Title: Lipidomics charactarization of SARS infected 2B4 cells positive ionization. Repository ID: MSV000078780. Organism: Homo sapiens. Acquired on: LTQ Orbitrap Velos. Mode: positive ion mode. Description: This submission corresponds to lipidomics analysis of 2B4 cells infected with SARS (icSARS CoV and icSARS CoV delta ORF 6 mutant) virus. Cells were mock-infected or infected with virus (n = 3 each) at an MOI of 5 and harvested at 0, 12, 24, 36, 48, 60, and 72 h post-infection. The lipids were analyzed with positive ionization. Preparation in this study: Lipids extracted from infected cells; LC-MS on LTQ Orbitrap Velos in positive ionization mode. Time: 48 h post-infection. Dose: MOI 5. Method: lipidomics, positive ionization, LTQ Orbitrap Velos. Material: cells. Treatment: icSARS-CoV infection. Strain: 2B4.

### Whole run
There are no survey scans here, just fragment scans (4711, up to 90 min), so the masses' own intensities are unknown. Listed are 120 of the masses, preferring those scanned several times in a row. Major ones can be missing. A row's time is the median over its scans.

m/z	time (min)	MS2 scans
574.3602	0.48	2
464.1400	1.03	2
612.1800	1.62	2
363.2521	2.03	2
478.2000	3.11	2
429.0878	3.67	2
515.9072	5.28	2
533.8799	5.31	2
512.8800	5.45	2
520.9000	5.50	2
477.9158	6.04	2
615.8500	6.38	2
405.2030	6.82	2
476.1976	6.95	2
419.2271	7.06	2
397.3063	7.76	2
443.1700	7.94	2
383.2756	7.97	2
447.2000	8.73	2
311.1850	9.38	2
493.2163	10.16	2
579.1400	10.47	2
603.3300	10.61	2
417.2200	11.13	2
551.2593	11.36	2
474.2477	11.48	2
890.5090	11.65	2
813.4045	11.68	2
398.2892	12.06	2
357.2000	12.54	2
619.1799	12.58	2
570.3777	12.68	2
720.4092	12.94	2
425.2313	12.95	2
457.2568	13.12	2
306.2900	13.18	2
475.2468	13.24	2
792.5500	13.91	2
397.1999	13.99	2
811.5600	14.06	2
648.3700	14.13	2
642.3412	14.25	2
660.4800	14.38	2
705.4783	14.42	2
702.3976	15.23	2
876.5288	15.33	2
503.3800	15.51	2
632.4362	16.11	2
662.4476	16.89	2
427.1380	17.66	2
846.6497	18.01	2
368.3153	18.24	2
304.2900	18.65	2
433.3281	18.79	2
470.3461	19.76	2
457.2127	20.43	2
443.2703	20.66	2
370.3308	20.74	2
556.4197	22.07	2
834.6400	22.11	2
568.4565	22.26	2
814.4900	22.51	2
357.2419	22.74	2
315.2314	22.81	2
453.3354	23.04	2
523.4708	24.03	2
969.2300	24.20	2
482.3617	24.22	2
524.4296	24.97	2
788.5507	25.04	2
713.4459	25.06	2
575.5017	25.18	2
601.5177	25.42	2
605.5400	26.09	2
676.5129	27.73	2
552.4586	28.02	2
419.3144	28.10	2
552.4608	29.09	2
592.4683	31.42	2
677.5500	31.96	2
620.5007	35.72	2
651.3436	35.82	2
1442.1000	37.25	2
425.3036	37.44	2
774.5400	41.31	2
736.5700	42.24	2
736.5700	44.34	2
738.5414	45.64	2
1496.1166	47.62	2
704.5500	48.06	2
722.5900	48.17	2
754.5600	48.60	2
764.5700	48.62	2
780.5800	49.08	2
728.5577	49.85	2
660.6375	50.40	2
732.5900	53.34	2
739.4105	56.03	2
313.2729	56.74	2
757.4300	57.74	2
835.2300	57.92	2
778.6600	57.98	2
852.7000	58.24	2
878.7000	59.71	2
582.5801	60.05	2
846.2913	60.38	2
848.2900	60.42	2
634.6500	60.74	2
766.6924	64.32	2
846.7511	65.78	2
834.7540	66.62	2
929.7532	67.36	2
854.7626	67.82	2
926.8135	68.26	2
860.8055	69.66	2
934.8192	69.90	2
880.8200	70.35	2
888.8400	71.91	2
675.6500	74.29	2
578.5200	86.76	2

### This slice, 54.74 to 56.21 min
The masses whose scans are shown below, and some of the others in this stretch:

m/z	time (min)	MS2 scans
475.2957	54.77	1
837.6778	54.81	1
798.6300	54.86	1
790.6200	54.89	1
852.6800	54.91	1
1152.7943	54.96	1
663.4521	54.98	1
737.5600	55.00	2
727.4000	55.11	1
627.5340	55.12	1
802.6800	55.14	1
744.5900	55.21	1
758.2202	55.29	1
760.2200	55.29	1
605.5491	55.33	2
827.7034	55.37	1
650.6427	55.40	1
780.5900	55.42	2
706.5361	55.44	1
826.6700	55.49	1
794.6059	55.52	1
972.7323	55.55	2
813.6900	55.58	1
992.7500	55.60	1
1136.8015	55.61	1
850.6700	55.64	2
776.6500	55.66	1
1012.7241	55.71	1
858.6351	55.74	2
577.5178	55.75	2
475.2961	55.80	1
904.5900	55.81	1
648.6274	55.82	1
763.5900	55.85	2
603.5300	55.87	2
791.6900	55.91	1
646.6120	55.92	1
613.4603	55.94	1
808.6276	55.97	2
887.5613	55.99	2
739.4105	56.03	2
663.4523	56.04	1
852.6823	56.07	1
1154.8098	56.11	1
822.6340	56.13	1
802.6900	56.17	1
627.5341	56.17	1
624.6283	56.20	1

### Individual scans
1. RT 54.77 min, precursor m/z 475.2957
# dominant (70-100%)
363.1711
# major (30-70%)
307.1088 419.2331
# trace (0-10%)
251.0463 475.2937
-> C28H44O4P+; most likely C28H43O4P as [M+H]+. No structure assigned. Confidence 0.99. Likely class: Organic phosphoric acids and derivatives.
Fragment ions:
  251.0463: C12H12O4P+
  307.1088: C16H20O4P+
  363.1711: C20H28O4P+
  419.2331: C24H36O4P+ (loss of C4H8)
  475.2937: precursor
Ranked candidates for C28H43O4P [M+H]+:
  bis(2,4-ditert-butylphenyl) hydrogen phosphate, CC(C)(C)c1ccc(OP(=O)(O)Oc2ccc(C(C)(C)C)cc2C(C)(C)C)c(C(C)(C)C)c1, p=36%
  other, p=64%

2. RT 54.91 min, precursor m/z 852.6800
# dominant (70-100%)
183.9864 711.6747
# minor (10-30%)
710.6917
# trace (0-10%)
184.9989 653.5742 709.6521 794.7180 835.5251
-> Best ion formula, uncertain: C50H95NO7P+. This scan alone may not settle the call. Confidence 0.75.
Fragment ions:
  184.9989: C7H6O4P+
  711.6747: C45H92O3P+

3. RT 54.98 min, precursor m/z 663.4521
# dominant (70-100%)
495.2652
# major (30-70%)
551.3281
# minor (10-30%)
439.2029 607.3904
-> Neutral formula C42H63O4P ([M+H]+); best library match Tris(2,4-di-tert-butylphenyl)phosphate, SMILES CC(C)(C)c1ccc(OP(=O)(Oc2ccc(C(C)(C)C)cc2C(C)(C)C)Oc2ccc(C(C)(C)C)cc2C(C)(C)C)c(C(C)(C)C)c1. A positional isomer or stereoisomer could give the same spectrum.
Fragment ions:
  439.2029: C26H32O4P+
  495.2652: C30H40O4P+
  551.3281: C34H48O4P+
  607.3904: C38H56O4P+ (loss of C4H8)

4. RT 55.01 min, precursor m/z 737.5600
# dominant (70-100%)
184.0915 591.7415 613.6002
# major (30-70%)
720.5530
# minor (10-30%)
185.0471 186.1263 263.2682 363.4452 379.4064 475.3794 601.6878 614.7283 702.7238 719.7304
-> Best ion formula, uncertain: C42H78N2O6P+. This scan alone may not settle the call. Much of the strong signal is not assigned to this ion.

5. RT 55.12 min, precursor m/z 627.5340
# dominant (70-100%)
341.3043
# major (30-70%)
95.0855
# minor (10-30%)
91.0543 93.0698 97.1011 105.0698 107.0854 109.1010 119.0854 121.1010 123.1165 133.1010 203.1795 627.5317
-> C41H71O4+; most likely C41H72O5 as [M+H-H2O]+. No structure assigned. Confidence 0.95.
Fragment ions:
  91.0543: C7H7+
  93.0698: C7H9+
  95.0855: C7H11+
  97.1011: C7H13+
  105.0698: C8H9+
  107.0854: C8H11+
  109.1010: C8H13+
  119.0854: C9H11+
  121.1010: C9H13+
  123.1165: C9H15+
  133.1010: C10H13+
  203.1795: C15H23+
  341.3043: C21H41O3+
  627.5317: precursor

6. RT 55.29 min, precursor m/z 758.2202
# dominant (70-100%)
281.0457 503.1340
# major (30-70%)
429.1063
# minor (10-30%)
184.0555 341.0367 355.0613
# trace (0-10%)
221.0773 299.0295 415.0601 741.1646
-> Likely siloxane background ion. This scan alone may not settle the call. Confidence 0.93.

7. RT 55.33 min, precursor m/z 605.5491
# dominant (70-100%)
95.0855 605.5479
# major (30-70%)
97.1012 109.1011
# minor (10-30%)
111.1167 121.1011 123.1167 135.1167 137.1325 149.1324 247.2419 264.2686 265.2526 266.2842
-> C39H73O4+; most likely C39H74O5 as [M+H-H2O]+. No structure assigned. Confidence 0.93.
Fragment ions:
  95.0855: C7H11+
  97.1012: C7H13+
  109.1011: C8H13+
  111.1167: C8H15+
  121.1011: C9H13+
  123.1167: C9H15+
  135.1167: C10H15+
  137.1325: C10H17+
  149.1324: C11H17+
  247.2419: C18H31+
  265.2526: C18H33O+
  605.5479: precursor

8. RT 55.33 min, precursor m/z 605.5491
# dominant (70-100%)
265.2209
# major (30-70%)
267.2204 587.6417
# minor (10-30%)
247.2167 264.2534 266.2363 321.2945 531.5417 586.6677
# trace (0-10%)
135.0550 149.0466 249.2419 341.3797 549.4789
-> The ion is C39H73O4+. This scan alone may not settle the call. Much of the strong signal is not assigned to this ion.

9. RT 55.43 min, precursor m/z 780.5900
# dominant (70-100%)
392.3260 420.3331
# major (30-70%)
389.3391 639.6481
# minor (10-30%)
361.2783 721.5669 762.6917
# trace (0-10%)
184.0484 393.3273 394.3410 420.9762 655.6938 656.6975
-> Best ion formula, uncertain: C45H83NO7P+.

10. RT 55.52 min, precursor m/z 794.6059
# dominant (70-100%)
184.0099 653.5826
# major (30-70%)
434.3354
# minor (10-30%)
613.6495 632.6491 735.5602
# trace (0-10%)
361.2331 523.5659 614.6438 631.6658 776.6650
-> Best ion formula, uncertain: C46H85NO7P+. This scan alone may not settle the call.

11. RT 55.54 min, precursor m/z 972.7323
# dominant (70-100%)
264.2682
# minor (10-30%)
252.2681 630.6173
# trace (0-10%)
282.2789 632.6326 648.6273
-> C54H102NO13+; most likely C54H101NO13 as [M+H]+. No structure assigned. Confidence 0.99. Likely class: Sphingolipids.
Fragment ions:
  252.2681: C17H34N+
  264.2682: C18H34N+
  282.2789: C18H36NO+
  630.6173: C42H80NO2+
  632.6326: C42H82NO2+
  648.6273: C42H82NO3+

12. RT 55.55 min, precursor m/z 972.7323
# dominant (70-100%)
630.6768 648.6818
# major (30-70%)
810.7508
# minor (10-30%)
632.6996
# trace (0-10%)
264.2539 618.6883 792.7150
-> The ion is C54H102NO13+. This scan alone may not settle the call.

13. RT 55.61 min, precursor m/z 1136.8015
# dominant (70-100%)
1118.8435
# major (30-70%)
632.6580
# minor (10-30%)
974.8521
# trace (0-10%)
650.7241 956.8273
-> Best ion formula, uncertain: C60H114NO18+. This scan alone may not settle the call. Much of the strong signal is not assigned to this ion.

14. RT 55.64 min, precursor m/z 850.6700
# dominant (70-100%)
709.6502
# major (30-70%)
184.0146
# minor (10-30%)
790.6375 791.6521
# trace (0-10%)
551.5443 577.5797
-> C50H93NO7P+; most likely C50H92NO7P as [M+H]+. No structure assigned. This scan alone may not settle the call. Confidence 0.70.
Fragment ions:
  709.6502: C48H85O3+
  791.6521: C48H90NO5P+•

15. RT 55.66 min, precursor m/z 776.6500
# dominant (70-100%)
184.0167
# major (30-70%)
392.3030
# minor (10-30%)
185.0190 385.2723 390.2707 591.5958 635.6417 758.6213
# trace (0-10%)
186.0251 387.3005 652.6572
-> Best ion formula, uncertain: C44H91NO7P+. This scan alone may not settle the call.

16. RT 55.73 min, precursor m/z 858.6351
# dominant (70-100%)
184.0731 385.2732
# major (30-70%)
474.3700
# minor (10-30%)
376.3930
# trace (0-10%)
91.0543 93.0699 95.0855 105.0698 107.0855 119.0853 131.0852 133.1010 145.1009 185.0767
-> The ion is C51H89NO7P+. Confidence 0.98. Likely class: Glycerophospholipids.
Fragment ions:
  91.0543: C7H7+
  93.0699: C7H9+
  95.0855: C7H11+
  105.0698: C8H9+
  107.0855: C8H11+
  119.0853: C9H11+
  131.0852: C10H11+
  133.1010: C10H13+
  145.1009: C11H13+
  184.0731: C5H15NO4P+
  376.3930: C26H50N+
  385.2732: C25H37O3+
  474.3700: C26H53NO4P+

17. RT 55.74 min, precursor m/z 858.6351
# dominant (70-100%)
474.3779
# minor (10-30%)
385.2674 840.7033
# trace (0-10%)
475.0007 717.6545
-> The ion is C51H89NO7P+. This scan alone may not settle the call.

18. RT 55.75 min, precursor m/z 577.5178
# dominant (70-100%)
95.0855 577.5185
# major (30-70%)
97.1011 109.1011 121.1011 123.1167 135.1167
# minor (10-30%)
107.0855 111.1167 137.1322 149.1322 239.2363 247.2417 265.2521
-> The ion is C37H69O4+. Confidence 1.00. Likely class: Glycerolipids.
Fragment ions:
  95.0855: C7H11+
  97.1011: C7H13+
  107.0855: C8H11+
  109.1011: C8H13+
  111.1167: C8H15+
  121.1011: C9H13+
  123.1167: C9H15+
  135.1167: C10H15+
  137.1322: C10H17+
  149.1322: C11H17+
  239.2363: C16H31O+
  247.2417: C18H31+
  265.2521: C18H33O+
  577.5185: precursor

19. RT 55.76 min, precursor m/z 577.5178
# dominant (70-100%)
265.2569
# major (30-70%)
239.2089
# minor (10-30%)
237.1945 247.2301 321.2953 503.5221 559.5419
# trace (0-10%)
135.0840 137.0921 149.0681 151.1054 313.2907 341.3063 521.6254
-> Best ion formula, uncertain: C37H69O4+. Much of the strong signal is not assigned to this ion.

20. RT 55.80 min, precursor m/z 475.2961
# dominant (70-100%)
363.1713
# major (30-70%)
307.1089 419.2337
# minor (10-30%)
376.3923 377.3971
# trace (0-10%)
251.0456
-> C28H44O4P+; most likely C28H43O4P as [M+H]+. No structure assigned. Confidence 0.98. Likely class: Organic phosphoric acids and derivatives.
Fragment ions:
  251.0456: C12H12O4P+
  307.1089: C16H20O4P+
  363.1713: C20H28O4P+
  419.2337: C24H36O4P+ (loss of C4H8)
Ranked candidates for C28H43O4P [M+H]+:
  bis(2,4-ditert-butylphenyl) hydrogen phosphate, CC(C)(C)c1ccc(OP(=O)(O)Oc2ccc(C(C)(C)C)cc2C(C)(C)C)c(C(C)(C)C)c1, p=35%
  other, p=65%

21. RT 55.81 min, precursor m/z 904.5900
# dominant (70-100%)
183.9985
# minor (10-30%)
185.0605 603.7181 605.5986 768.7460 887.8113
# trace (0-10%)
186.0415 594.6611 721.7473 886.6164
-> Best ion formula, uncertain: C47H87NO13P+. Another ion of the same compound would help confirm this.

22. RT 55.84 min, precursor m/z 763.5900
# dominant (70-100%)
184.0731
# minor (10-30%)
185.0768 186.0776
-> Best ion formula, uncertain: C41H84N2O8P+. Confidence 0.68.
Fragment ions:
  184.0731: C5H15NO4P+

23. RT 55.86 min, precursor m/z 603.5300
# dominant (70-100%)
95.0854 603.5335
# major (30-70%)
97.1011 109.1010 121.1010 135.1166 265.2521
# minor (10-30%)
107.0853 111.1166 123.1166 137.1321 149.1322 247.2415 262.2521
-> C39H71O4+; most likely C39H72O5 as [M+H-H2O]+. No structure assigned. Confidence 0.95. Likely class: Glycerolipids.
Fragment ions:
  95.0854: C7H11+
  97.1011: C7H13+
  107.0853: C8H11+
  109.1010: C8H13+
  111.1166: C8H15+
  121.1010: C9H13+
  123.1166: C9H15+
  135.1166: C10H15+
  137.1321: C10H17+
  149.1322: C11H17+
  247.2415: C18H31+
  265.2521: C18H33O+
  603.5335: precursor

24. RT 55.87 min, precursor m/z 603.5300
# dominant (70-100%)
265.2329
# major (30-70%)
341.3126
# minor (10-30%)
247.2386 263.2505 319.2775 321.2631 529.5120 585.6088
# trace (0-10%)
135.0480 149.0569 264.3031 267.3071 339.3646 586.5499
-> The ion is C39H71O4+. This scan alone may not settle the call. Much of the strong signal is not assigned to this ion.

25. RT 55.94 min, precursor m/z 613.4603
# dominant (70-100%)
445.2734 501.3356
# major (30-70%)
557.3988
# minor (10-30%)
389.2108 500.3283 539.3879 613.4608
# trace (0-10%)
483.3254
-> Ranked ion formulas (unconfirmed): C42H61O3+, score 0.76. The first would be C42H60O3 as [M+H]+. Assuming C42H61O3+: peaks explained: 557.3988 C38H53O3+, 539.3879 C38H51O2+, 501.3356 C34H45O3+, 483.3254 C34H43O2+, 445.2734 C30H37O3+, 389.2108 C26H29O3+. Neutral losses: C4H8 to 557.3988.

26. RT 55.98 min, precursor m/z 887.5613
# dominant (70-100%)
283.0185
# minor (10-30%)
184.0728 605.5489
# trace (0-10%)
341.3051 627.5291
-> C45H85NaO13P+; most likely C45H85O13P as [M+Na]+. No structure assigned. Confidence 0.98. Likely class: Glycerophospholipids.
Fragment ions:
  283.0185: C6H13NaO9P+
  341.3051: C21H41O3+
  627.5291: C39H72NaO4+

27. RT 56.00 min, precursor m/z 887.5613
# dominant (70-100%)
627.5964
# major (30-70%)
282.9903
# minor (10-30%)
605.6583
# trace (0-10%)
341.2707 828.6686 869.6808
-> C45H85NaO13P+; most likely C45H85O13P as [M+Na]+. No structure assigned. This scan alone may not settle the call. Confidence 0.93.

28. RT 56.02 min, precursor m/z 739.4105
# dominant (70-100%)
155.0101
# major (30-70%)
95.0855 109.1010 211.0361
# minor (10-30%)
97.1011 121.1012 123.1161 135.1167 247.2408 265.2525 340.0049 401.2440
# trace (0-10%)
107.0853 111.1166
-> Fragments with one fitting formula: 135.1167 C10H15+, 123.1161 C9H15+, 121.1012 C9H13+, 111.1166 C8H15+, 109.1010 C8H13+, 107.0853 C8H11+, 97.1011 C7H13+, 95.0855 C7H11+.

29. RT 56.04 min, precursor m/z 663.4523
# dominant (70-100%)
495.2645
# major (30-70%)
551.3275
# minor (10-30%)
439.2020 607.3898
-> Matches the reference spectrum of Tris(2,4-di-tert-butylphenyl)phosphate. Formula C42H63O4P, ion [M+H]+, structure CC(C)(C)c1ccc(OP(=O)(Oc2ccc(C(C)(C)C)cc2C(C)(C)C)Oc2ccc(C(C)(C)C)cc2C(C)(C)C)c(C(C)(C)C)c1. A positional isomer or stereoisomer could give the same spectrum. Belongs to Organic acids and derivatives > Organic phosphoric acids and derivatives.
Fragment ions:
  439.2020: C26H32O4P+
  495.2645: C30H40O4P+
  551.3275: C34H48O4P+
  607.3898: C38H56O4P+ (loss of C4H8)

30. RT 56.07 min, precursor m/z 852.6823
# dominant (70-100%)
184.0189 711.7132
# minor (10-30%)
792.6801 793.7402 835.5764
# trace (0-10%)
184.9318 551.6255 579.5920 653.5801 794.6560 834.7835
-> Best ion formula, uncertain: C50H95NO7P+. This scan alone may not settle the call.

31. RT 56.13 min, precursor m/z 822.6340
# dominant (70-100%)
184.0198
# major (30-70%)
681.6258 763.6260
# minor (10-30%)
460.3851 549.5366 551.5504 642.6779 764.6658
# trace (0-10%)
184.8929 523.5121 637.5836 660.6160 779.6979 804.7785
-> Best ion formula, uncertain: C48H89NO7P+.

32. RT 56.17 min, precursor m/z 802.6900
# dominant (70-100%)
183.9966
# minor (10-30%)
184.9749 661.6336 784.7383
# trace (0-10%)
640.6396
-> Best ion formula, uncertain: C50H92NO6+. This scan alone may not settle the call. Much of the strong signal is not assigned to this ion.

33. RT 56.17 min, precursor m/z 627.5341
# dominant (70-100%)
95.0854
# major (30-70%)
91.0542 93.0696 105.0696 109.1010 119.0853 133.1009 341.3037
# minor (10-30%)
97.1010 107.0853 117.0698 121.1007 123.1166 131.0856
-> C41H71O4+; most likely C41H72O5 as [M+H-H2O]+. No structure assigned. Confidence 0.93.
Fragment ions:
  91.0542: C7H7+
  93.0696: C7H9+
  95.0854: C7H11+
  97.1010: C7H13+
  105.0696: C8H9+
  107.0853: C8H11+
  109.1010: C8H13+
  117.0698: C9H9+
  119.0853: C9H11+
  121.1007: C9H13+
  123.1166: C9H15+
  131.0856: C10H11+
  133.1009: C10H13+
  341.3037: C21H41O3+

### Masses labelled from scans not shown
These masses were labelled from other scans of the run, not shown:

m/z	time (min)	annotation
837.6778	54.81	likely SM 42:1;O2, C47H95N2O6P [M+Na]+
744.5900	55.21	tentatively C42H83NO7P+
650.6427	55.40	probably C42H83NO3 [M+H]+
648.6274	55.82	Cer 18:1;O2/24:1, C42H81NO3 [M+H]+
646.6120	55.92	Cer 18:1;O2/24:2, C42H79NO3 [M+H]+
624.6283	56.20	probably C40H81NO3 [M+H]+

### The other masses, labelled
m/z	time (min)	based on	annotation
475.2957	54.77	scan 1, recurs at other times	probably C28H43O4P [M+H]+ (perhaps background, or a peak's tail)
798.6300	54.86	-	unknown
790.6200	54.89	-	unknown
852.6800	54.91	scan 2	tentatively C50H95NO7P+
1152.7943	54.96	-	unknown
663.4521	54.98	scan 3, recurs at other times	putatively Tris(2,4-di-tert-butylphenyl)phosphate, C42H63O4P [M+H]+, usually a lab contaminant (perhaps background, or a peak's tail)
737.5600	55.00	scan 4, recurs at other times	tentatively C42H78N2O6P+ (the spectrum may be mixed) (perhaps background, or a peak's tail)
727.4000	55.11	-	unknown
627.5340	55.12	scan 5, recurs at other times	probably C41H72O5 [M+H-H2O]+ (perhaps background, or a peak's tail)
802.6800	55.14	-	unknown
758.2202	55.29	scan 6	probably a siloxane background ion
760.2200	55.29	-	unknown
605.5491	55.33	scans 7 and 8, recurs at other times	probably C39H74O5 [M+H-H2O]+ (perhaps background, or a peak's tail)
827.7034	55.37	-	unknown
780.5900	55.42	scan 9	tentatively C45H83NO7P+
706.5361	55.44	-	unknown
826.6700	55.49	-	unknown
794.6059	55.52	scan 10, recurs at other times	tentatively C46H85NO7P+ (perhaps background, or a peak's tail)
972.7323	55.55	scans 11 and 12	probably C54H101NO13 [M+H]+
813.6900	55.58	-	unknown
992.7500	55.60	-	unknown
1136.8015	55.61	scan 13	tentatively C60H114NO18+ (the spectrum may be mixed)
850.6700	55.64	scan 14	probably C50H92NO7P [M+H]+
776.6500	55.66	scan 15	tentatively C44H91NO7P+
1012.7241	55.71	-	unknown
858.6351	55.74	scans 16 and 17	C51H89NO7P+
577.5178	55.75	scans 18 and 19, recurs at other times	C37H69O4+ (perhaps background, or a peak's tail)
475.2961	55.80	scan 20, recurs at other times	probably C28H43O4P [M+H]+ (perhaps background, or a peak's tail)
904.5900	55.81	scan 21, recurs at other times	tentatively C47H87NO13P+ (perhaps background, or a peak's tail)
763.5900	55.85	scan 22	tentatively C41H84N2O8P+
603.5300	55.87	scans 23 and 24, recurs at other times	probably C39H72O5 [M+H-H2O]+ (perhaps background, or a peak's tail)
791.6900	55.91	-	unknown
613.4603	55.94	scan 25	unknown
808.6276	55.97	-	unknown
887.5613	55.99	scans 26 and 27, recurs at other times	probably C45H85O13P [M+Na]+ (perhaps background, or a peak's tail)
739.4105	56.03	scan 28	unknown
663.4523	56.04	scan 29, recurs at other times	putatively Tris(2,4-di-tert-butylphenyl)phosphate, C42H63O4P [M+H]+, usually a lab contaminant (perhaps background, or a peak's tail)
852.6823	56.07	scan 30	tentatively C50H95NO7P+
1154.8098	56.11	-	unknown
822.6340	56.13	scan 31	tentatively C48H89NO7P+
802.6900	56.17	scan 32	tentatively C50H92NO6+ (the spectrum may be mixed)
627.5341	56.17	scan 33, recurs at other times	probably C41H72O5 [M+H-H2O]+ (perhaps background, or a peak's tail)